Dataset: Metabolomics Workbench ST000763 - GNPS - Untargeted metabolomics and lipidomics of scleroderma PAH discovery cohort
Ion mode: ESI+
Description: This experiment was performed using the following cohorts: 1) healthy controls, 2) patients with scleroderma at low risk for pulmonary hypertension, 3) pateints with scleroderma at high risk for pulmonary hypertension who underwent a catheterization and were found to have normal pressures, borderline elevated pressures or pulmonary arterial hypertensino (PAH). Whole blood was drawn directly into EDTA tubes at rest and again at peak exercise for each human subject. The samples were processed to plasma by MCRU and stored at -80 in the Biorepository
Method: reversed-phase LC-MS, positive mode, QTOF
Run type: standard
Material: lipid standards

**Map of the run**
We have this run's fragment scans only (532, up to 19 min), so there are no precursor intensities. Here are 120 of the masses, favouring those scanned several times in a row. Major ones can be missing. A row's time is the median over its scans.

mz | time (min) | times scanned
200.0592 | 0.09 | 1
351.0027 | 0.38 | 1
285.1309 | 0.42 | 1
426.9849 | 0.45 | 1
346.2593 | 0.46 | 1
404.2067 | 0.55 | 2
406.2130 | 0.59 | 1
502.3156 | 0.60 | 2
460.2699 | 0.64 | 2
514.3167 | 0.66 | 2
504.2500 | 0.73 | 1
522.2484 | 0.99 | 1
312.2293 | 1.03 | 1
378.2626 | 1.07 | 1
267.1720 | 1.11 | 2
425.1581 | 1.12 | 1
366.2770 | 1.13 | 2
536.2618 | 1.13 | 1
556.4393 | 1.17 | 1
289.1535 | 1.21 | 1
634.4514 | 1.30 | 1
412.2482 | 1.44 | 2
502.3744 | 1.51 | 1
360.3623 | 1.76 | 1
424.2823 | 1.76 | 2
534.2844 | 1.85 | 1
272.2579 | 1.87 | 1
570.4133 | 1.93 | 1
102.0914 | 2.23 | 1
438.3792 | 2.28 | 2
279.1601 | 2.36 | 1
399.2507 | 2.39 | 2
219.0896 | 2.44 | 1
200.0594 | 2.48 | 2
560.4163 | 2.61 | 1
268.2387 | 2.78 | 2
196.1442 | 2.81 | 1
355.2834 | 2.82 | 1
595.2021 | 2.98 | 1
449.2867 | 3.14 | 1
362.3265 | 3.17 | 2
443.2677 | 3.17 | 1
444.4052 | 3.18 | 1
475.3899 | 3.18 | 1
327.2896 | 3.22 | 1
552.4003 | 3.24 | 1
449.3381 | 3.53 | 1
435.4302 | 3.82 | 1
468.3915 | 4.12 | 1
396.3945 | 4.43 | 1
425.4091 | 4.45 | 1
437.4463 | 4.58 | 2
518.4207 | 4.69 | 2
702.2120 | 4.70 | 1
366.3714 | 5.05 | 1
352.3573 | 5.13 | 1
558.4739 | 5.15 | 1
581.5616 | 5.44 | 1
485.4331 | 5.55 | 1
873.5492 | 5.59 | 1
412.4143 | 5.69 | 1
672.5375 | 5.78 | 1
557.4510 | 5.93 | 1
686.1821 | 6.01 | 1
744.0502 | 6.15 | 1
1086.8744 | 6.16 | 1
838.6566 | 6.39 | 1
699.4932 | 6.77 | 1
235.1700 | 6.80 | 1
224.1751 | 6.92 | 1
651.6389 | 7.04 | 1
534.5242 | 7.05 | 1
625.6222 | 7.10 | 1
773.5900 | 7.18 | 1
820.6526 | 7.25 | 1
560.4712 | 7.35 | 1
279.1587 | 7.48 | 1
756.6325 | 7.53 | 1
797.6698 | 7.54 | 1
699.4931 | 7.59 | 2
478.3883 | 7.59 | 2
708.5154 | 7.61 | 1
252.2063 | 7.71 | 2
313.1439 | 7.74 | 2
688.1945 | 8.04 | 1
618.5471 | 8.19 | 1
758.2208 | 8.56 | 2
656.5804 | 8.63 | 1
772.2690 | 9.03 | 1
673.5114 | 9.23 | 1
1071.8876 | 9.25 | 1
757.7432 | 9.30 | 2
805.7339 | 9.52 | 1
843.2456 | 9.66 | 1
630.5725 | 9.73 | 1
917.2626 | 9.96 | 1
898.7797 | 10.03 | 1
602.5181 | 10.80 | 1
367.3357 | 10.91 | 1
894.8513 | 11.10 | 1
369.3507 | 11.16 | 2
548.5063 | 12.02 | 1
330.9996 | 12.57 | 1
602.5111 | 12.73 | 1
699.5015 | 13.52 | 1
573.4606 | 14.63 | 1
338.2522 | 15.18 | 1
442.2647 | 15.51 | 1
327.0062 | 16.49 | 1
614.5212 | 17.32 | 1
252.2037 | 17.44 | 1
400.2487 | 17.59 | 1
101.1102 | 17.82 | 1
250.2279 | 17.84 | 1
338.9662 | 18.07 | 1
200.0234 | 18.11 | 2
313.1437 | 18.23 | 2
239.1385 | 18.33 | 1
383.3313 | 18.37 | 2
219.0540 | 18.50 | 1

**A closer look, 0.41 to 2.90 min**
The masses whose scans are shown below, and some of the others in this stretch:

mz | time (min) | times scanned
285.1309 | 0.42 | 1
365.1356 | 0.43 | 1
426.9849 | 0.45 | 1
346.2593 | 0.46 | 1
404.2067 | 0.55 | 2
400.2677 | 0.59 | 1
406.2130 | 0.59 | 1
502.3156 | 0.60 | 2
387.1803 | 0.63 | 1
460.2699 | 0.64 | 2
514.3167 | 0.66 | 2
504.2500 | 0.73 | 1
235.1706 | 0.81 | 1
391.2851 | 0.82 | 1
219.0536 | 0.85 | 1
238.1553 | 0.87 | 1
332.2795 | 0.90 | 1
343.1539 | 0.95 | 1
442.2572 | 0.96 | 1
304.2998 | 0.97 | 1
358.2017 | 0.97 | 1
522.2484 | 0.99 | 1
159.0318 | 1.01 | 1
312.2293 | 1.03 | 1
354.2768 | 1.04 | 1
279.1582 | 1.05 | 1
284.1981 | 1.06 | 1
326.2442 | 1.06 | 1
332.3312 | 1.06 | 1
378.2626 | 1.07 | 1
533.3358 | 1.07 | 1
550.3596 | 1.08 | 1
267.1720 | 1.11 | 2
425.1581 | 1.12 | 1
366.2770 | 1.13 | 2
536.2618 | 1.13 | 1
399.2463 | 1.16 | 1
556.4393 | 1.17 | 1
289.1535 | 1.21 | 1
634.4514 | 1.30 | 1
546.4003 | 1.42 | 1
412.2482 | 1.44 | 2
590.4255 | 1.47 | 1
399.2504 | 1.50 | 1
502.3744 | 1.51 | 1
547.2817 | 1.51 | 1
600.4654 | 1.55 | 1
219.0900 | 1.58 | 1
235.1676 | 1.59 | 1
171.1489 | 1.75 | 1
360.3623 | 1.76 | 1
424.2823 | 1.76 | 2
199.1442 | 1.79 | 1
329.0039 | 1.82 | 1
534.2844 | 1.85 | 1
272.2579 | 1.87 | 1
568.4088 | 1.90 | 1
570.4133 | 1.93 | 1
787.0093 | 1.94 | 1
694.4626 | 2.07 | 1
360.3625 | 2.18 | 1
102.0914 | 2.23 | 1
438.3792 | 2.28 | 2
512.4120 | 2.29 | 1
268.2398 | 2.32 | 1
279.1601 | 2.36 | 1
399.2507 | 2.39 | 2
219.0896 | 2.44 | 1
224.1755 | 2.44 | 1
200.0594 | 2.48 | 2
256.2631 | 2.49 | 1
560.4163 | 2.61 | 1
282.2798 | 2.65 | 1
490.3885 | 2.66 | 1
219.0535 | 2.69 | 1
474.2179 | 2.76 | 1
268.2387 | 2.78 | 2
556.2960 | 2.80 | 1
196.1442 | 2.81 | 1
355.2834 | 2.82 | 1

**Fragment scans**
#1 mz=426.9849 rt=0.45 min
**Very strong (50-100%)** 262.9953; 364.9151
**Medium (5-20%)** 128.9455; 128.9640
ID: Likely inorganic or metal-containing ion. This scan alone may not settle the call.

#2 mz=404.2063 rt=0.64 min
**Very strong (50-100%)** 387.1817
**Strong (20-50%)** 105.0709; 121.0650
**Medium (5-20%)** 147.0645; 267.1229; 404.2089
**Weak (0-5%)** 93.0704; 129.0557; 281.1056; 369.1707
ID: C22H30NO6+; most likely C22H26O6 as [M+NH4]+. No structure assigned.
Chance of each structure for C22H26O6 [M+NH4]+:
Cc1ccc(C2OC3COC(c4ccc(C)cc4)OC3C(C(O)CO)O2)cc1: 47%
Cc1cccc(C2OC3COC(c4cccc(C)c4)OC3C(C(O)CO)O2)c1: 6%
Cc1ccccc1C1OC2COC(c3ccccc3C)OC2C(C(O)CO)O1: 5%
Cc1ccc(C2OCC(C3OC(c4ccc(C)cc4)OC3C(O)CO)O2)cc1: 4%
other: 38%
Peak assignments:
93.0704: C7H9+
105.0709: C8H9+
121.0650: C8H9O+
129.0557: C6H9O3+
147.0645: C6H11O4+
267.1229: C14H19O5+
369.1707: C22H25O5+ (loss of H2O + NH3)
387.1817: C22H27O6+ (loss of NH3)
404.2089: C22H30NO6+ precursor

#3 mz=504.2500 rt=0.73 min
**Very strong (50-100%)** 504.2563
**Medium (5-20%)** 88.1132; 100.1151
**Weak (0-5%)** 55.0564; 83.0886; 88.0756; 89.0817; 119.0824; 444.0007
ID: Small ions: 88.1132 C5H14N+, 88.0756 C4H10NO+. No formula scored well. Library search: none.

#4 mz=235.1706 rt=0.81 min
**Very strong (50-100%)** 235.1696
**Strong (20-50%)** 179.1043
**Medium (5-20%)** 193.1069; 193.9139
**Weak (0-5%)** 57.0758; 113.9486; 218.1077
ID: Ion formula probably C15H23O2+. This scan alone may not settle the call.

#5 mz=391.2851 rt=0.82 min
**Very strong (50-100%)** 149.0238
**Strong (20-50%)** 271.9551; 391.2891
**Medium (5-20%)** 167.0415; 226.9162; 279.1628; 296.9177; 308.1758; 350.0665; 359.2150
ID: C24H39O4+; most likely C24H38O4 as [M+H]+. No structure assigned. Likely class: Benzene and substituted derivatives.
Peak assignments:
149.0238: C8H5O3+
391.2891: C24H39O4+ precursor

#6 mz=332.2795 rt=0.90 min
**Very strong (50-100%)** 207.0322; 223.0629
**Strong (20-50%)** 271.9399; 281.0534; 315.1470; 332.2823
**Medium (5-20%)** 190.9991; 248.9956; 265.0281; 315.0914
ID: Likely siloxane background ion.

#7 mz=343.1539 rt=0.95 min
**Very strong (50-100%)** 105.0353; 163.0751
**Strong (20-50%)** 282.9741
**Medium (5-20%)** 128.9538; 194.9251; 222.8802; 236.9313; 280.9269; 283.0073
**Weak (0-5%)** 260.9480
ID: [M+H]+ of C20H22O5; probably Di(propylene glycol) dibenzoate, CC(COCC(C)OC(=O)c1ccccc1)OC(=O)c1ccccc1 or a near isomer. Much of the strong signal is not assigned to this ion.

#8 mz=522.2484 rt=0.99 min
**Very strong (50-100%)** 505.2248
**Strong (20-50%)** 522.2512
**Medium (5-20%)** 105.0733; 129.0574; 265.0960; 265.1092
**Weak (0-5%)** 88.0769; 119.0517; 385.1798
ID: Mass differences fit NH3 to 505.2248. Candidate ion formulas, none certain: C27H40NO7S+ 0.21; C25H41NNaO7S+ 0.11. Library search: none.

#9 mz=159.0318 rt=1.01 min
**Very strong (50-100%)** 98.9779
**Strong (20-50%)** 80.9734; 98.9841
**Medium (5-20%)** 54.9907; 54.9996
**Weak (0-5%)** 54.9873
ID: Likely inorganic or metal-containing ion.

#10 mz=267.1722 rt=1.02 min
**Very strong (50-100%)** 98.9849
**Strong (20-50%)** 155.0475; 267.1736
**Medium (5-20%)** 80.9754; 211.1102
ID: Tributyl phosphate, CCCCOP(=O)(OCCCC)OCCCC; C12H27O4P, [M+H]+. No standard was run. Likely class: Organic phosphoric acids and derivatives.
Chance of each structure for C12H27O4P [M+H]+:
Tributyl phosphate, CCCCOP(=O)(OCCCC)OCCCC: 92%
other: 8%
Peak assignments:
98.9849: H4O4P+
155.0475: C4H12O4P+
211.1102: C8H20O4P+ (loss of C4H8)
267.1736: C12H28O4P+ precursor

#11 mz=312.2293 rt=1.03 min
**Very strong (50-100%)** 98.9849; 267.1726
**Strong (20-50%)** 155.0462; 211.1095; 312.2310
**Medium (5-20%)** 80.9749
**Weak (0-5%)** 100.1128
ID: C14H35NO4P+; most likely C14H31O4P as [M+NH4]+. No structure assigned. Likely class: Organic phosphoric acids and derivatives.
Chance of each structure for C14H31O4P [M+NH4]+:
dibutyl hexyl phosphate, CCCCCCOP(=O)(OCCCC)OCCCC: 11%
butyl ethyl octyl phosphate, CCCCCCCCOP(=O)(OCC)OCCCC: 4%
other: 85%
Peak assignments:
80.9749: H2O3P+
98.9849: H4O4P+
155.0462: C4H12O4P+
211.1095: C8H20O4P+
267.1726: C12H28O4P+ (loss of C2H7N)
312.2310: C14H35NO4P+ precursor

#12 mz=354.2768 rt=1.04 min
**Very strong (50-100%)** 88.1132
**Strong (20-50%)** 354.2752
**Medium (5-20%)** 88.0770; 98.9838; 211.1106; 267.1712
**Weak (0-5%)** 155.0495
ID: Small ions: 88.1132 C5H14N+, 88.0770 C4H10NO+. Candidate ion formulas, none certain: C24H36NO+ 0.28. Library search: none.

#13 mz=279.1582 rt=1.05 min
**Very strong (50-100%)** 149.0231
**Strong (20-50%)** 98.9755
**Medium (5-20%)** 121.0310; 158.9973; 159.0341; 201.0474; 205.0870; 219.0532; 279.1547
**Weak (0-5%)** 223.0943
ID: Probably not a sample metabolite as such: calcium adduct ion, CaC10H27N2O4+.

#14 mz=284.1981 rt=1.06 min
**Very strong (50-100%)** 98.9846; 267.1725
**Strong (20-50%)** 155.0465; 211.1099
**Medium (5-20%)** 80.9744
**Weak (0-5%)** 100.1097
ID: Elutes with scan 10, and the two masses fit one molecule, C12H27O4P, as [M+H]+ there and [M+NH4]+ here. Tributyl phosphate, CCCCOP(=O)(OCCCC)OCCCC; C12H27O4P, [M+NH4]+. No standard was run. Likely class: Organic phosphoric acids and derivatives.
Chance of each structure for C12H27O4P [M+NH4]+:
Tributyl phosphate, CCCCOP(=O)(OCCCC)OCCCC: 96%
other: 4%
Peak assignments:
80.9744: H2O3P+
98.9846: H4O4P+
155.0465: C4H12O4P+
211.1099: C8H20O4P+ (loss of C4H11N)
267.1725: C12H28O4P+ (loss of NH3)

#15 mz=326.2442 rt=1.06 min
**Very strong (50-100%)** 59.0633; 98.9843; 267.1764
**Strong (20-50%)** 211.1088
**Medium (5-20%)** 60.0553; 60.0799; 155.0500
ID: Ion formula probably C15H37NO4P+.

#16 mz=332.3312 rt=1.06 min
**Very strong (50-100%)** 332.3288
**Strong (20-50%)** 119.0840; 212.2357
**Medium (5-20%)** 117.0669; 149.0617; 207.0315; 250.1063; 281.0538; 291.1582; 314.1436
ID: Composition C23H42N+; not identified further.

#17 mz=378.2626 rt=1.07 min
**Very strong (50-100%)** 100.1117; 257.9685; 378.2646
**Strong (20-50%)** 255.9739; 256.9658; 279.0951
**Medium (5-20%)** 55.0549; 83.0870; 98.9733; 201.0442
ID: Ion formula probably C22H36NO4+. This scan alone may not settle the call. Much of the strong signal is not assigned to this ion.

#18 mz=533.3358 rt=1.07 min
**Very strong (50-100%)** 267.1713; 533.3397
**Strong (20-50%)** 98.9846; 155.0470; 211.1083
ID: Appears at about the same time as scan 10, and together they fit one molecule, C12H27O4P, as [M+H]+ there and [2M+H]+ here. That would make the ion C24H55O8P2+.
Peak assignments:
98.9846: H4O4P+
155.0470: C4H12O4P+
211.1083: C8H20O4P+
267.1713: C12H28O4P+
533.3397: C24H55O8P2+ precursor

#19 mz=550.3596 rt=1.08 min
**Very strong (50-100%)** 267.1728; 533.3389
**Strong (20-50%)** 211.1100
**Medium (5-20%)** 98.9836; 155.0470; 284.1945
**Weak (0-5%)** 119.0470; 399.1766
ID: Elutes with scan 10, and the two masses fit one molecule, C12H27O4P, as [M+H]+ there and [2M+NH4]+ here. The ion is then C24H58NO8P2+.
Peak assignments:
98.9836: H4O4P+
155.0470: C4H12O4P+
211.1100: C8H20O4P+
533.3389: C24H55O8P2+ (loss of NH3)

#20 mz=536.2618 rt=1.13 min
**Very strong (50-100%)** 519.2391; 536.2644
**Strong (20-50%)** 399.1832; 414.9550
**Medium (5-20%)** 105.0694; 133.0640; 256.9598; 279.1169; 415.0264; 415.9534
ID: Mass differences fit NH3 to 519.2391. Candidate ion formulas, none certain: C23H42N3O9S+ 0.13. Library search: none.

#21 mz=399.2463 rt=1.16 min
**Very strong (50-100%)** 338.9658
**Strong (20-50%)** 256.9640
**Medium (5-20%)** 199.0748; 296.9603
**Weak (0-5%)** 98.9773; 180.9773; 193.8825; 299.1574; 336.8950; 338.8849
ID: Ion formula probably C18H40O7P+. Much of the strong signal is not assigned to this ion.

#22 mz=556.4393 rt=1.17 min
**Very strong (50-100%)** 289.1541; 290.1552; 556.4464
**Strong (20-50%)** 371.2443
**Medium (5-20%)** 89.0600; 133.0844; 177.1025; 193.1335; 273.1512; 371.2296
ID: Ion formula probably C28H62NO9+.

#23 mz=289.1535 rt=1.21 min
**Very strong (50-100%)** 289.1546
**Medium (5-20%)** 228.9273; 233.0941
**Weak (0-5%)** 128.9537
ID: Composition C12H27NaO4P+; not identified further. This ion alone may not settle the call.

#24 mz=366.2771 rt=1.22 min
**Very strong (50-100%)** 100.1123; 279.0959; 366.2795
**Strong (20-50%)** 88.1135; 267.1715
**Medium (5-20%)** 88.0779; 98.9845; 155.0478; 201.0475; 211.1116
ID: Ion formula probably C18H41NO4P+.
Peak assignments:
98.9845: H4O4P+
100.1123: C6H14N+
155.0478: C4H12O4P+
267.1715: C12H28O4P+ (loss of C6H13N)
366.2795: C18H41NO4P+ precursor

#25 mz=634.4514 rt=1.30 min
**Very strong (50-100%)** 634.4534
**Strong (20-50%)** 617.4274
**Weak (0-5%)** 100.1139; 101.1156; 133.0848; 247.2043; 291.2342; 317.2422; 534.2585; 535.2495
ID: [M+NH4]+ of C33H60O10; best candidate, uncertain: Nonoxynol-9, CCCCCCCCCc1ccc(OCCOCCOCCOCCOCCOCCOCCOCCOCCO)cc1. This scan alone may not settle the call.
Chance of each structure for C33H60O10 [M+NH4]+:
Nonoxynol-9, CCCCCCCCCc1ccc(OCCOCCOCCOCCOCCOCCOCCOCCOCCO)cc1: 68%
CCC(C)CCC(CC)c1ccc(OCCOCCOCCOCCOCCOCCOCCOCCOCCO)cc1: 6%
CCC(C)CC(C)(CC)c1ccc(OCCOCCOCCOCCOCCOCCOCCOCCOCCO)cc1: 4%
CCCCCCC(C)(C)c1ccc(OCCOCCOCCOCCOCCOCCOCCOCCOCCO)cc1: 3%
other: 19%
Peak assignments:
247.2043: C17H27O+
291.2342: C19H31O2+
617.4274: C33H61O10+ (loss of NH3)
634.4534: C33H64NO10+ precursor

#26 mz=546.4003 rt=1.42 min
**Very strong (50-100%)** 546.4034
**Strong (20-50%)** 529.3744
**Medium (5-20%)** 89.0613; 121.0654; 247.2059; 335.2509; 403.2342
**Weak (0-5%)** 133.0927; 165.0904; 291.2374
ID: C29H56NO8+; most likely C29H52O8 as [M+NH4]+. No structure assigned. Likely class: Benzene and substituted derivatives.
Chance of each structure for C29H52O8 [M+NH4]+:
CCCCCCC(C)(C)c1ccc(OCCOCCOCCOCCOCCOCCOCCO)cc1: 31%
CCCCCCCCCc1ccc(OCCOCCOCCOCCOCCOCCOCCO)cc1: 15%
CCC(C)CCC(CC)c1ccc(OCCOCCOCCOCCOCCOCCOCCO)cc1: 5%
CC(C)CCCCCCc1ccc(OCCOCCOCCOCCOCCOCCOCCO)cc1: 4%
other: 45%
Peak assignments:
121.0654: C8H9O+
165.0904: C10H13O2+
247.2059: C17H27O+
403.2342: C20H35O8+
529.3744: C29H53O8+ (loss of NH3)
546.4034: C29H56NO8+ precursor

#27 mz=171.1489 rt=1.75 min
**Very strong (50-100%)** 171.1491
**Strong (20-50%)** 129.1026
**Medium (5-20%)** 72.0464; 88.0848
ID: C9H19N2O+; most likely C9H18N2O as [M+H]+. No structure assigned.
Peak assignments:
129.1026: C6H13N2O+ (loss of C3H6)
171.1491: C9H19N2O+ precursor

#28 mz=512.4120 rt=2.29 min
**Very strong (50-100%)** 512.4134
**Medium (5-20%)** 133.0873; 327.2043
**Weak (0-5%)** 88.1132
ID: Ion formula probably C26H58NO8+. This scan alone may not settle the call.
Peak assignments:
133.0873: C6H13O3+
327.2043: C14H31O8+
512.4134: C26H58NO8+ precursor

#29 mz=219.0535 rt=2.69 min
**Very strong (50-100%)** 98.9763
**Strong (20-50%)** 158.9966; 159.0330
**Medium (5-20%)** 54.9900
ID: Likely metal adduct ion.

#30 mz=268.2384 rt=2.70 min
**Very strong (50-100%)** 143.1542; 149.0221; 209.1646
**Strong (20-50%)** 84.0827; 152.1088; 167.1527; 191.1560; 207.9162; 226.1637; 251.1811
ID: Mass differences fit C3H9N to 209.1646. Small ions: 143.1542 C8H19N2+. No formula scored well. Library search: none.

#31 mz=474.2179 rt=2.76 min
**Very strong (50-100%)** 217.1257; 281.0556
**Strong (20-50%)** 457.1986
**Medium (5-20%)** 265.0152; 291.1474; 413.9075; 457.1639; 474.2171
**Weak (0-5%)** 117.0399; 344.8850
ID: Likely siloxane background ion.

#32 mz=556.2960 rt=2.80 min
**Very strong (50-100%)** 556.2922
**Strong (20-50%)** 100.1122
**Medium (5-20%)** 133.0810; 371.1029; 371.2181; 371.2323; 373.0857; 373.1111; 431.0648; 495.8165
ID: Small ions: 100.1122 C6H14N+. No formula scored well. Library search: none.

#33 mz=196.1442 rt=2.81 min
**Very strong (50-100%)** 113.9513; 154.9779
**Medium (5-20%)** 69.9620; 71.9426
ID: Ion formula probably C10H18N3O+. This ion alone may not settle the call. Much of the strong signal is not assigned to this ion.

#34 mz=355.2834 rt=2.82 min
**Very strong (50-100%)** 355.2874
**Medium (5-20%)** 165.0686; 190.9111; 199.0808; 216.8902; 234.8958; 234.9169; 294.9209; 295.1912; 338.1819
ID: Ion formula probably C21H39O4+. The call may need more than this one scan.

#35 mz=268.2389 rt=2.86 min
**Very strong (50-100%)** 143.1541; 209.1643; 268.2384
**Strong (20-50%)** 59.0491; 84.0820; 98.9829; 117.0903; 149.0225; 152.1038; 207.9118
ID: Small ions: 143.1541 C8H19N2+, 84.0820 C5H10N+, 59.0491 C3H7O+. No formula scored well. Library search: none.

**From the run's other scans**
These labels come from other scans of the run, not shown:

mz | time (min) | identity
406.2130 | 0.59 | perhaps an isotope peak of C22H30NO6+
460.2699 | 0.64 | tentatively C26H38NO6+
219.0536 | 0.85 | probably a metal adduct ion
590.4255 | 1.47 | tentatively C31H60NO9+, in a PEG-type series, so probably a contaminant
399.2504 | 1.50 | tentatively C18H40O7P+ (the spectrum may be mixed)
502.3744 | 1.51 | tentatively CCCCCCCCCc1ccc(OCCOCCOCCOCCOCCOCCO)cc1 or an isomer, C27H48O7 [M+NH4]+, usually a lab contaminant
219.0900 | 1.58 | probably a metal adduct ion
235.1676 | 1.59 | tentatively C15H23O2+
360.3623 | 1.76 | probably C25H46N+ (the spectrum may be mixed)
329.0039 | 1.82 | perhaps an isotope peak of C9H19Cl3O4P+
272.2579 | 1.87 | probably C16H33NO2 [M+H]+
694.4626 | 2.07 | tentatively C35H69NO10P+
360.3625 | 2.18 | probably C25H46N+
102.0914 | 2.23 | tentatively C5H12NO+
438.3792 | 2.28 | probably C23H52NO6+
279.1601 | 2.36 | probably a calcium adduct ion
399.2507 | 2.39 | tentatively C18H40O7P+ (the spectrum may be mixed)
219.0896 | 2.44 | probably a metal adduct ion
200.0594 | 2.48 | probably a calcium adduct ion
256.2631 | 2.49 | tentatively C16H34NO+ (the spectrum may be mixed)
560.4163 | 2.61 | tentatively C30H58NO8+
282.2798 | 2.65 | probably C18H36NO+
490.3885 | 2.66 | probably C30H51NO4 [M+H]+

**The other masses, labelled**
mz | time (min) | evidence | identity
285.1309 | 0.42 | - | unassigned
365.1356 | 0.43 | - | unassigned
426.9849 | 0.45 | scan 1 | probably an inorganic or metal-containing ion
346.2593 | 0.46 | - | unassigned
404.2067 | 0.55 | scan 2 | probably C22H26O6 [M+NH4]+
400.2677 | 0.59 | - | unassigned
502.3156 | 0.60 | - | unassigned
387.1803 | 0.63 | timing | probably [M+H]+ of the molecule that gives 404.2067 (C22H26O6)
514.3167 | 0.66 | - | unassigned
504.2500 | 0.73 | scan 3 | unassigned
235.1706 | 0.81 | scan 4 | tentatively C15H23O2+
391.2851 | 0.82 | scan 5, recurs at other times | probably C24H38O4 [M+H]+ (perhaps background, or a peak's tail)
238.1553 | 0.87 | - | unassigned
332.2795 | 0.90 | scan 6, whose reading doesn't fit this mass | unassigned
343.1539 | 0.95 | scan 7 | likely Di(propylene glycol) dibenzoate or an isomer, C20H22O5 [M+H]+ (the spectrum may be mixed), usually a lab contaminant
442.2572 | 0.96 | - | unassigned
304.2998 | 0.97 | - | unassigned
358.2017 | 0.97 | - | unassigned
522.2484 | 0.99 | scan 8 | unassigned
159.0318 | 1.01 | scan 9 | probably an inorganic or metal-containing ion
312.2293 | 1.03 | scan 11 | probably C14H31O4P [M+NH4]+
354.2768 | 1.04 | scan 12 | unassigned
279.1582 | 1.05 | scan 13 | probably a calcium adduct ion
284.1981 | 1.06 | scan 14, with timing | probably [M+NH4]+ of the molecule that gives 267.1720 (Tributyl phosphate), usually a lab contaminant
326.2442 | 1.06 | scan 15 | tentatively C15H37NO4P+
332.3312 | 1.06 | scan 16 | probably C23H42N+
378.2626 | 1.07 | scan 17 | tentatively C22H36NO4+ (the spectrum may be mixed)
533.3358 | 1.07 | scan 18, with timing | probably [2M+H]+ of the molecule that gives 267.1720 (Tributyl phosphate), usually a lab contaminant
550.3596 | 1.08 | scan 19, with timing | probably [2M+NH4]+ of the molecule that gives 267.1720 (Tributyl phosphate), usually a lab contaminant
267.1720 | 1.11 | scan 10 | Tributyl phosphate, C12H27O4P [M+H]+, usually a lab contaminant
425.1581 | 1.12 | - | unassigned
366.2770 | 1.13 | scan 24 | tentatively C18H41NO4P+
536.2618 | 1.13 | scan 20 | unassigned
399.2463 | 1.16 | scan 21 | tentatively C18H40O7P+ (the spectrum may be mixed)
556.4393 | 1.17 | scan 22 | tentatively C28H62NO9+
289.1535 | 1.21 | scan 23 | probably C12H27NaO4P+
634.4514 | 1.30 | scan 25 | tentatively Nonoxynol-9, C33H60O10 [M+NH4]+, usually a lab contaminant
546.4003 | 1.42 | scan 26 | probably C29H52O8 [M+NH4]+, in a PEG-type series, so probably a contaminant
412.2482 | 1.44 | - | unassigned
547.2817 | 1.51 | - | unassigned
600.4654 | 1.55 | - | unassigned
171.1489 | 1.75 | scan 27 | probably C9H18N2O [M+H]+
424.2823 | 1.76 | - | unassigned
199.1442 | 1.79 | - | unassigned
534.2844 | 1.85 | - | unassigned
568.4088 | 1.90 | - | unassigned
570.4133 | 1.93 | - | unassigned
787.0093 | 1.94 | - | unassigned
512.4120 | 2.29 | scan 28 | tentatively C26H58NO8+
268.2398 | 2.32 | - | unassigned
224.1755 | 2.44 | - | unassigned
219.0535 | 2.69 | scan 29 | probably a metal adduct ion
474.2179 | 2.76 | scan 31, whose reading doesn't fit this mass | unassigned
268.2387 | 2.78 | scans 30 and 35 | unassigned
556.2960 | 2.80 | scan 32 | unassigned
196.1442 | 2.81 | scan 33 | tentatively C10H18N3O+ (the spectrum may be mixed)
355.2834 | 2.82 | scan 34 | tentatively C21H39O4+

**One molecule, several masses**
- At 0.55 min, 2 masses probably come from one molecule, C22H26O6: 404.2067 [M+NH4]+ and 387.1803 [M+H]+.
- At 1.11 min, 4 masses probably come from one molecule, Tributyl phosphate (C12H27O4P), usually a lab contaminant: 267.1720 [M+H]+, 284.1981 [M+NH4]+, 533.3358 [2M+H]+ and 550.3596 [2M+NH4]+.